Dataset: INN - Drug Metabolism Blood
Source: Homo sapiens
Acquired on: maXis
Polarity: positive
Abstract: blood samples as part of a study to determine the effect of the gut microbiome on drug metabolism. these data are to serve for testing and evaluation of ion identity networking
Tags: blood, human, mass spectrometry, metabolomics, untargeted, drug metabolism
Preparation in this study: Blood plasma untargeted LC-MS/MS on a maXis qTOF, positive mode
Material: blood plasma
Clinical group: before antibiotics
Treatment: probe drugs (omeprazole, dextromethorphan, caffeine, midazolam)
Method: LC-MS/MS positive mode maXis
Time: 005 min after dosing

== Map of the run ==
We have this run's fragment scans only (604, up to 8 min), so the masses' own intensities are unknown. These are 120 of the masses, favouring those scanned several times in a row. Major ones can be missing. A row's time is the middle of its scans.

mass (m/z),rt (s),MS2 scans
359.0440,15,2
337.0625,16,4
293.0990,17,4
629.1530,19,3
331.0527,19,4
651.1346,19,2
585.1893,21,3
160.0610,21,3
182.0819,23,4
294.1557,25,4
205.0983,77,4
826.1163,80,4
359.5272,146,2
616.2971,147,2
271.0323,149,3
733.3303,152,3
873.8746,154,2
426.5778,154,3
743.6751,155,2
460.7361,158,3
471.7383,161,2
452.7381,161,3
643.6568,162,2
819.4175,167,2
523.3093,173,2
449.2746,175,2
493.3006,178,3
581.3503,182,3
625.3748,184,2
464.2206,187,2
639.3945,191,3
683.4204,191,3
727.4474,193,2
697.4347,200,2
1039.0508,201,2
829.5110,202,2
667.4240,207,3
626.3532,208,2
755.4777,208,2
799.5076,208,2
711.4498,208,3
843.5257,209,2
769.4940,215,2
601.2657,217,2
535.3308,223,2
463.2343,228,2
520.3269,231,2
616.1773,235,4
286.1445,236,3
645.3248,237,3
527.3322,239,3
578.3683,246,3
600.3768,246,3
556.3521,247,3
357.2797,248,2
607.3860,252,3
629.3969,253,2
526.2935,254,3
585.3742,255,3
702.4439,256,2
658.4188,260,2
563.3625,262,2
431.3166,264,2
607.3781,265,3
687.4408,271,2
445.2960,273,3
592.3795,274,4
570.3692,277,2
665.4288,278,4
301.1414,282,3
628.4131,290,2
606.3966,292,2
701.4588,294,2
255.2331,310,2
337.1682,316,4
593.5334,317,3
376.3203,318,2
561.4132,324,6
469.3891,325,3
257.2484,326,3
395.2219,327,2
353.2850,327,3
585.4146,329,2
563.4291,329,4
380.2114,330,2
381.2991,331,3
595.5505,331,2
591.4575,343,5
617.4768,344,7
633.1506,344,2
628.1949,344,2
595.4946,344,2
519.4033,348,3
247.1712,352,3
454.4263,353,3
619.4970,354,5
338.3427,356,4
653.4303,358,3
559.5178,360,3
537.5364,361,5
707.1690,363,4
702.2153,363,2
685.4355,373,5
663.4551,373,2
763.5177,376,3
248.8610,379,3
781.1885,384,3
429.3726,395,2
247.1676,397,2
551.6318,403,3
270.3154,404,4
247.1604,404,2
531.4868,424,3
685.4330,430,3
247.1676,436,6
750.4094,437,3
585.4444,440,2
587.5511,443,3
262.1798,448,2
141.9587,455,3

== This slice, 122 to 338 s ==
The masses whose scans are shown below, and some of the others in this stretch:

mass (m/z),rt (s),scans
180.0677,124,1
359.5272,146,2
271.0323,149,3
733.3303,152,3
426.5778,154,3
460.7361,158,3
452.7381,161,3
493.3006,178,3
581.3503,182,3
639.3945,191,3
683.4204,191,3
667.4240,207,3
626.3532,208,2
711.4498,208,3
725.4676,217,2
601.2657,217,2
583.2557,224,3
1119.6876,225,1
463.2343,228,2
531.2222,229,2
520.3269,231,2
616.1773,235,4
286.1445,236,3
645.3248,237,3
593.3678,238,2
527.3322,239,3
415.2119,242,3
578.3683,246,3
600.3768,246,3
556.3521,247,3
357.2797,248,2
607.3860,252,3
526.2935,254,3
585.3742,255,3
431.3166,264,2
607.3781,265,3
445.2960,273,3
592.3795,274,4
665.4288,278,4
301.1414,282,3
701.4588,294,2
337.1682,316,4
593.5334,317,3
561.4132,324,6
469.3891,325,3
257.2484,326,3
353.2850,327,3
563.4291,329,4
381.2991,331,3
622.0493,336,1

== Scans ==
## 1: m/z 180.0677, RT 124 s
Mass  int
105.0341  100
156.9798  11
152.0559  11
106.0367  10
The ion is C9H10NO3+. This scan alone may not settle the call. Confidence 0.96.
Annotated peaks: m/z 105.0341 C7H5O+ (loss of C2H5NO2)

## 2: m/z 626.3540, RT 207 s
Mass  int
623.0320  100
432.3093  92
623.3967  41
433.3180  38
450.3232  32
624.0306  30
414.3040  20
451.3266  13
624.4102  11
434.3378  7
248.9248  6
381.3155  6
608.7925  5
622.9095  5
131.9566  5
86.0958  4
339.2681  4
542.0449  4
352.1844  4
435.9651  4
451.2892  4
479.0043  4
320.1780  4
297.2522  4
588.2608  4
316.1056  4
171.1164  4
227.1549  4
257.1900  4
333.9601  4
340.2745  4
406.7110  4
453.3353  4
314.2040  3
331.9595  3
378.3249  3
Ion C32H52NO11+, likely [M+H]+ of C32H51NO11; structure open. Confidence 0.94. Class: Steroids and steroid derivatives.
Annotated peaks: m/z 86.0958 C5H12N+; m/z 339.2681 C24H35O+; m/z 381.3155 C27H41O+; m/z 414.3040 C26H40NO3+; m/z 432.3093 C26H42NO4+; m/z 433.3180 C23H45O7+; m/z 450.3232 C26H44NO5+
Structure candidates for C32H51NO11 [M+H]+, most likely first: 0.24 Glycochenodeoxycholic acid 3-glucuronide, CC(CCC(=O)NCC(=O)O)C1CCC2C3C(O)CC4CC(OC5OC(C(=O)O)C(O)C(O)C5O)CCC4(C)C3CCC12C; 0.05 CC(CCC(=O)NCC(=O)O)C1CCC2C3CCC4CC(OC5OC(C(=O)O)C(O)C(O)C5O)CCC4(C)C3CC(O)C12C (in silico); 0.71 not listed

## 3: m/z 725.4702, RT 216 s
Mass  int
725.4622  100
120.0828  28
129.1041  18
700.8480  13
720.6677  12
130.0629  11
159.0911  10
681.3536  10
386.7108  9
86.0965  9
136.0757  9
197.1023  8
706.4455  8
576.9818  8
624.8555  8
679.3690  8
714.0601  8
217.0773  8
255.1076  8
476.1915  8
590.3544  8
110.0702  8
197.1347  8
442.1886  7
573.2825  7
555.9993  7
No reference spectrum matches. No confident formula. By mass alone: 129.1041 C6H13N2O+, 86.0965 C5H12N+. Often a marker: 86.0965 (leucine or isoleucine immonium); isomers are possible.

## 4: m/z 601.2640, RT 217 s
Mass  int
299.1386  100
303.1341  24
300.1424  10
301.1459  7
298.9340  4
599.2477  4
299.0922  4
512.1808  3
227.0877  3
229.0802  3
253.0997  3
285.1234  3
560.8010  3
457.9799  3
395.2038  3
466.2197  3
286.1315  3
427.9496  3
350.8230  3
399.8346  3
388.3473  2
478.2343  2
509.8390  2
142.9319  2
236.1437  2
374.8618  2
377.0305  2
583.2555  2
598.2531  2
Ion C33H37N4O7+, likely [M+H]+ of C33H36N4O7; structure open. Confidence 0.88. Class: Tetrapyrroles and derivatives.
Annotated peaks: m/z 303.1341 C16H19N2O4+

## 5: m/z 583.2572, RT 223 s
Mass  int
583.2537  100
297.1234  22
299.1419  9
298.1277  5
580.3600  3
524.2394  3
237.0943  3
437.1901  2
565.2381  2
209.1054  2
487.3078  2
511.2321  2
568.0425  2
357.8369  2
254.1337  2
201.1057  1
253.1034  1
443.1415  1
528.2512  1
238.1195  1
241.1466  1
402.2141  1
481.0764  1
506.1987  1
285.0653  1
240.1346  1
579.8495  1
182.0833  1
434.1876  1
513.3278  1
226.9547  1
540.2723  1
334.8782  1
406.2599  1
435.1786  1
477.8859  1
Ion formula probably C33H35N4O6+. Confidence 0.66.
Annotated peaks: m/z 238.1195 C11H16N3O3+; m/z 240.1346 C11H18N3O3+; m/z 241.1466 C14H17N4+; m/z 253.1034 C20H13+; m/z 254.1337 C8H20N3O6+; m/z 297.1234 C17H17N2O3+; m/z 434.1876 C28H24N3O2+; m/z 506.1987 C32H28NO5+ (loss of CH7N3O); m/z 511.2321 C30H31N4O4+ (loss of C3H4O2); m/z 528.2512 C31H34N3O5+ (loss of C2HNO); m/z 565.2381 C33H33N4O5+ (loss of H2O); m/z 583.2537 precursor
Structure candidates for C33H34N4O6 [M+H]+, most likely first: 0.11 C=CC1=C(C)C(=O)NC1=Cc1[nH]c(Cc2[nH]c3c(c2CCC(=O)O)C(C)C2=C(C=C)C(=O)NC2=C3)c(CCC(=O)O)c1C; 0.89 not listed

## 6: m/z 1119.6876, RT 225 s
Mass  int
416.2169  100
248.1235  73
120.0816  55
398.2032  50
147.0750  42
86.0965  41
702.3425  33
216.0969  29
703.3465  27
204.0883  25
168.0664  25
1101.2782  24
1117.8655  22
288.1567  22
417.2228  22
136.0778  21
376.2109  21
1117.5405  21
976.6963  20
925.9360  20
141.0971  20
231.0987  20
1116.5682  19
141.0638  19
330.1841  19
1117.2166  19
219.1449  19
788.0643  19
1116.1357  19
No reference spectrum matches. No confident formula. By mass alone: 147.0750 C5H11N2O3+, 86.0965 C5H12N+. Often a marker: 86.0965 (leucine or isoleucine immonium); isomers are possible.

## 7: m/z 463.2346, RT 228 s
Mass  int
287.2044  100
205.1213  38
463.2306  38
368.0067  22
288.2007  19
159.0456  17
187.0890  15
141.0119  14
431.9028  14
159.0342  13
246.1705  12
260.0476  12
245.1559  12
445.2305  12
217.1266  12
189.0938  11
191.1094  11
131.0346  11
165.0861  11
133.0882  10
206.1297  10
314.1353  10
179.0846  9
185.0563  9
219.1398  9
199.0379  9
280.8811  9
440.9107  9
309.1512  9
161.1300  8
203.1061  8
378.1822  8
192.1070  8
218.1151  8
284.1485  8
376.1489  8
Ion formula probably C25H35O8+. This scan alone may not settle the call.

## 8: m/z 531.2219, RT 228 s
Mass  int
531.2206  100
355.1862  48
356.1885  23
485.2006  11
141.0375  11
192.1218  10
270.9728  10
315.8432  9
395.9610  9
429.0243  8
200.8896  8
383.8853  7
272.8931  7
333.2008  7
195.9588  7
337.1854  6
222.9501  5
The ion is C26H36NaO10+. This scan alone may not settle the call.

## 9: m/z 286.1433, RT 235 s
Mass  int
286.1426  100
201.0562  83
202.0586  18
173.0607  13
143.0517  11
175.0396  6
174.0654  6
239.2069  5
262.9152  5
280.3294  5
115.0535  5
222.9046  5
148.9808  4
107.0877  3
The ion is C17H20NO3+. This scan alone may not settle the call. Confidence 0.92.
Annotated peaks: m/z 115.0535 C9H7+; m/z 173.0607 C11H9O2+; m/z 175.0396 C10H7O3+; m/z 201.0562 C12H9O3+ (loss of C5H11N); m/z 286.1426 precursor

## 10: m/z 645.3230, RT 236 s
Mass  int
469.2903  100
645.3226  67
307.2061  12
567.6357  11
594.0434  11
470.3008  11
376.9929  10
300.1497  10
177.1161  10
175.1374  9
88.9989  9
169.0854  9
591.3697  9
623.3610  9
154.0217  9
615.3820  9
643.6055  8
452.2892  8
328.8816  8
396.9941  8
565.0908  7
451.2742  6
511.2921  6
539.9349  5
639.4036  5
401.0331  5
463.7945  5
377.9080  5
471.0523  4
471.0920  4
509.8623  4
Ion formula probably C33H50NaO11+. This scan alone may not settle the call. Confidence 0.78.
Annotated peaks: m/z 88.9989 C4H2NaO+; m/z 451.2742 C25H39O7+; m/z 469.2903 C27H42NaO5+; m/z 645.3226 precursor

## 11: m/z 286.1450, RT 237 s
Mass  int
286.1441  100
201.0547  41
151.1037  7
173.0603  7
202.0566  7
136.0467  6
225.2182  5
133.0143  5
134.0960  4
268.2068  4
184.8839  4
[M+H]+ of C17H19NO3, probably Piperine, O=C(C=CC=Cc1ccc2c(c1)OCO2)N1CCCCC1. Confidence 0.79. Class: Benzodioxoles.
Annotated peaks: m/z 134.0960 C9H12N+; m/z 173.0603 C11H9O2+ from *C=CC=Cc1ccc2c(c1)OCO2; m/z 201.0547 C12H9O3+ from *C(=O)C=CC=Cc1ccc2c(c1)OCO2; m/z 286.1441 precursor
Structure candidates for C17H19NO3 [M+H]+, most likely first: 0.79 Piperine, O=C(C=CC=Cc1ccc2c(c1)OCO2)N1CCCCC1; 0.21 not listed

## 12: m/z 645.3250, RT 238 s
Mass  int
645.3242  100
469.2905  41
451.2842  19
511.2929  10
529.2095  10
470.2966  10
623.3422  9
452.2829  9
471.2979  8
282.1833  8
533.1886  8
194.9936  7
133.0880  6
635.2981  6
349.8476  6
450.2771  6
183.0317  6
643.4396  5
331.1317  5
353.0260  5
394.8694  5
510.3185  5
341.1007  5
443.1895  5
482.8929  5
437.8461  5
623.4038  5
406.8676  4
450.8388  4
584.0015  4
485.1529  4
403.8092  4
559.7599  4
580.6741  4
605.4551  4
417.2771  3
Ion formula probably C33H50NaO11+. Confidence 0.80.
Annotated peaks: m/z 417.2771 C27H38NaO2+; m/z 469.2905 C27H42NaO5+; m/z 529.2095 C26H34NaO10+; m/z 645.3242 precursor

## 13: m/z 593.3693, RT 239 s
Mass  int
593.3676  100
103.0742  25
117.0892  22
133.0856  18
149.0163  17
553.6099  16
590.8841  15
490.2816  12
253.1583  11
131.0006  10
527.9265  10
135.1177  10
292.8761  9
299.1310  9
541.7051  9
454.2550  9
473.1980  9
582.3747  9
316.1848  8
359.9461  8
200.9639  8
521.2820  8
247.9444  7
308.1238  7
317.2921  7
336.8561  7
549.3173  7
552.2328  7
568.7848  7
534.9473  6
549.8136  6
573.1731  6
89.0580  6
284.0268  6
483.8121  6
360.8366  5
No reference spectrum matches. No confident formula. By mass alone: 135.1177 C10H15+, 89.0580 C4H9O2+. Often a marker: 89.0580 (polyethylene glycol unit); isomers are possible.

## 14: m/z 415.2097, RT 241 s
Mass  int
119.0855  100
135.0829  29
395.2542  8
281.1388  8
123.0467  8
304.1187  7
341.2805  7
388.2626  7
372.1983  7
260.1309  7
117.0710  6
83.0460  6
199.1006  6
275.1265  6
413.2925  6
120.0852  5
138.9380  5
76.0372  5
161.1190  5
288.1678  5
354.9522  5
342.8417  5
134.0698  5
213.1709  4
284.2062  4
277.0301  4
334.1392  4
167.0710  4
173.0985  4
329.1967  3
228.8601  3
Ion C24H31O6+, likely [M+H]+ of C24H30O6; structure open. This scan alone may not settle the call. Confidence 0.72.
Annotated peaks: m/z 117.0710 C9H9+; m/z 119.0855 C9H11+; m/z 161.1190 C8H17O3+; m/z 275.1265 C16H19O4+; m/z 281.1388 C15H21O5+

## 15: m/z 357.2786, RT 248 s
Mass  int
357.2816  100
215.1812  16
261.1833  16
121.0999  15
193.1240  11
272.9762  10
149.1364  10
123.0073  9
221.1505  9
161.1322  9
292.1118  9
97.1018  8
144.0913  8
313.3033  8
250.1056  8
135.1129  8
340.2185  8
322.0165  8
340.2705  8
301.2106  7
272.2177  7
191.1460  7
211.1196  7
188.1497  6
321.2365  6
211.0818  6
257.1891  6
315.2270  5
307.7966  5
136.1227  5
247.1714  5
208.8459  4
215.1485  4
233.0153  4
The ion is C24H37O2+. This scan alone may not settle the call.

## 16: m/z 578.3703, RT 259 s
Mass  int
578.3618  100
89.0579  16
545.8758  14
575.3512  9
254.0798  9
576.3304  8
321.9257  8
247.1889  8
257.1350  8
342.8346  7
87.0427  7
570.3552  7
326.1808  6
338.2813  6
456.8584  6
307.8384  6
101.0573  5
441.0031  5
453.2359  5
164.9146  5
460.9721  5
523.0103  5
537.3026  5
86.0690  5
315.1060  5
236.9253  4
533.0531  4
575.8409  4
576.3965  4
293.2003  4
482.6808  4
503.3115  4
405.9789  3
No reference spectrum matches. No confident formula. By mass alone: 89.0579 C4H9O2+, 87.0427 C4H7O2+. Often a marker: 89.0579 (polyethylene glycol unit); isomers are possible.

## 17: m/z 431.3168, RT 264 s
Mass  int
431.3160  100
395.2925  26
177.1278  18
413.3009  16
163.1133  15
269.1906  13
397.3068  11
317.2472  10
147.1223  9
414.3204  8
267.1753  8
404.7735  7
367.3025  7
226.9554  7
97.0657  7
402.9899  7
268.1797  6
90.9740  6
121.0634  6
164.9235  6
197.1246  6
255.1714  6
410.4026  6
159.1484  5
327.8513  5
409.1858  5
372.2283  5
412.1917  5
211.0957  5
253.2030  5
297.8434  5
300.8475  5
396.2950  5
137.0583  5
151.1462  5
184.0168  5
Ion formula probably C27H43O4+.

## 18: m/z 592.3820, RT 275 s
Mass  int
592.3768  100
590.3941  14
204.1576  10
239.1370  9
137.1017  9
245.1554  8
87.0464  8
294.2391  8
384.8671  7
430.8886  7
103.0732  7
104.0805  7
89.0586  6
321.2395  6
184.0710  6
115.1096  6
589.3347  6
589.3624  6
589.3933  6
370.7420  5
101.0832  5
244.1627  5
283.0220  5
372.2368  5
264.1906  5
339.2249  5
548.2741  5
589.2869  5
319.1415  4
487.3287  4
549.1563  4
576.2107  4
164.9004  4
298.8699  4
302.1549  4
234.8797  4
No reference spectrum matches. No confident formula. By mass alone: 104.0805 C3H10N3O+, 89.0586 C4H9O2+. Often a marker: 89.0586 (polyethylene glycol unit); isomers are possible.

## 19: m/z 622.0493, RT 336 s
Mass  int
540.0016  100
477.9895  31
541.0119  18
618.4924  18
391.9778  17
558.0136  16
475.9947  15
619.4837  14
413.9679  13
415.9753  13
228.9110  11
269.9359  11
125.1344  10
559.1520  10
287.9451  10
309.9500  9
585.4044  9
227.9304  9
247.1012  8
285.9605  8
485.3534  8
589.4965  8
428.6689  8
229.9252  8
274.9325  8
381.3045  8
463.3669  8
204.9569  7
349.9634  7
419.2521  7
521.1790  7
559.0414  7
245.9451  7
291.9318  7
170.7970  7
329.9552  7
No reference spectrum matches. No confident formula. Precursor loses C6H10O4 to 475.9947.

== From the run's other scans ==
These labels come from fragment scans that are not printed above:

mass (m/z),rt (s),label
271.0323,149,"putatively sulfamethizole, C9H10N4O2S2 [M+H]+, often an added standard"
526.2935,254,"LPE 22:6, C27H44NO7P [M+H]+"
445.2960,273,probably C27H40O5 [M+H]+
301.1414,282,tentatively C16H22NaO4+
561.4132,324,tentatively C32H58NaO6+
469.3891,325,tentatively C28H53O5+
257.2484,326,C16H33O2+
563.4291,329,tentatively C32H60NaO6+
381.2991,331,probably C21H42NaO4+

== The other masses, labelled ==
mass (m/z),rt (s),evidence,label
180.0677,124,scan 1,probably C9H10NO3+
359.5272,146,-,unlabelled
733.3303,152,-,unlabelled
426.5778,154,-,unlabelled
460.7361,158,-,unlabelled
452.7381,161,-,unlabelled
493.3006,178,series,"probably a PEG-type polymer or detergent, in a series with steps of C2H4O"
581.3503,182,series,"probably a PEG-type polymer or detergent, in a series with steps of C2H4O"
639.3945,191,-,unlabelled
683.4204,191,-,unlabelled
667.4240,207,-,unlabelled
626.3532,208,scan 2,probably C32H51NO11 [M+H]+
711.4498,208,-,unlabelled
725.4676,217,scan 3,unlabelled
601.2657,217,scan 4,probably C33H36N4O7 [M+H]+
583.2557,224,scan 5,tentatively C33H35N4O6+
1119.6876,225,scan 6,unlabelled
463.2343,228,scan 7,tentatively C25H35O8+
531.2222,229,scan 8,probably C26H36NaO10+
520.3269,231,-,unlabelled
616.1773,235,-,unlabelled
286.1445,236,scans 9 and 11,"likely Piperine, C17H19NO3 [M+H]+"
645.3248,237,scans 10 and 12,tentatively C33H50NaO11+
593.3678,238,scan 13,unlabelled
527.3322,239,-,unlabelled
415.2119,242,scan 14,probably C24H30O6 [M+H]+
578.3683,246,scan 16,unlabelled
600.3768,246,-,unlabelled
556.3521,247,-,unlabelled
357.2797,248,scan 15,probably C24H37O2+
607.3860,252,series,"probably a PEG-type polymer or detergent, in a series with steps of C2H4O"
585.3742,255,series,"probably a PEG-type polymer or detergent, in a series with steps of C2H4O"
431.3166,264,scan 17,tentatively C27H43O4+
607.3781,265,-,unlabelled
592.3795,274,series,"probably a PEG-type polymer or detergent, in a series with steps of C2H4O"
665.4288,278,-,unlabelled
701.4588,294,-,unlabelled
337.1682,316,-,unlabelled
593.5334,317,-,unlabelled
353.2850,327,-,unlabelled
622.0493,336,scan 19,unlabelled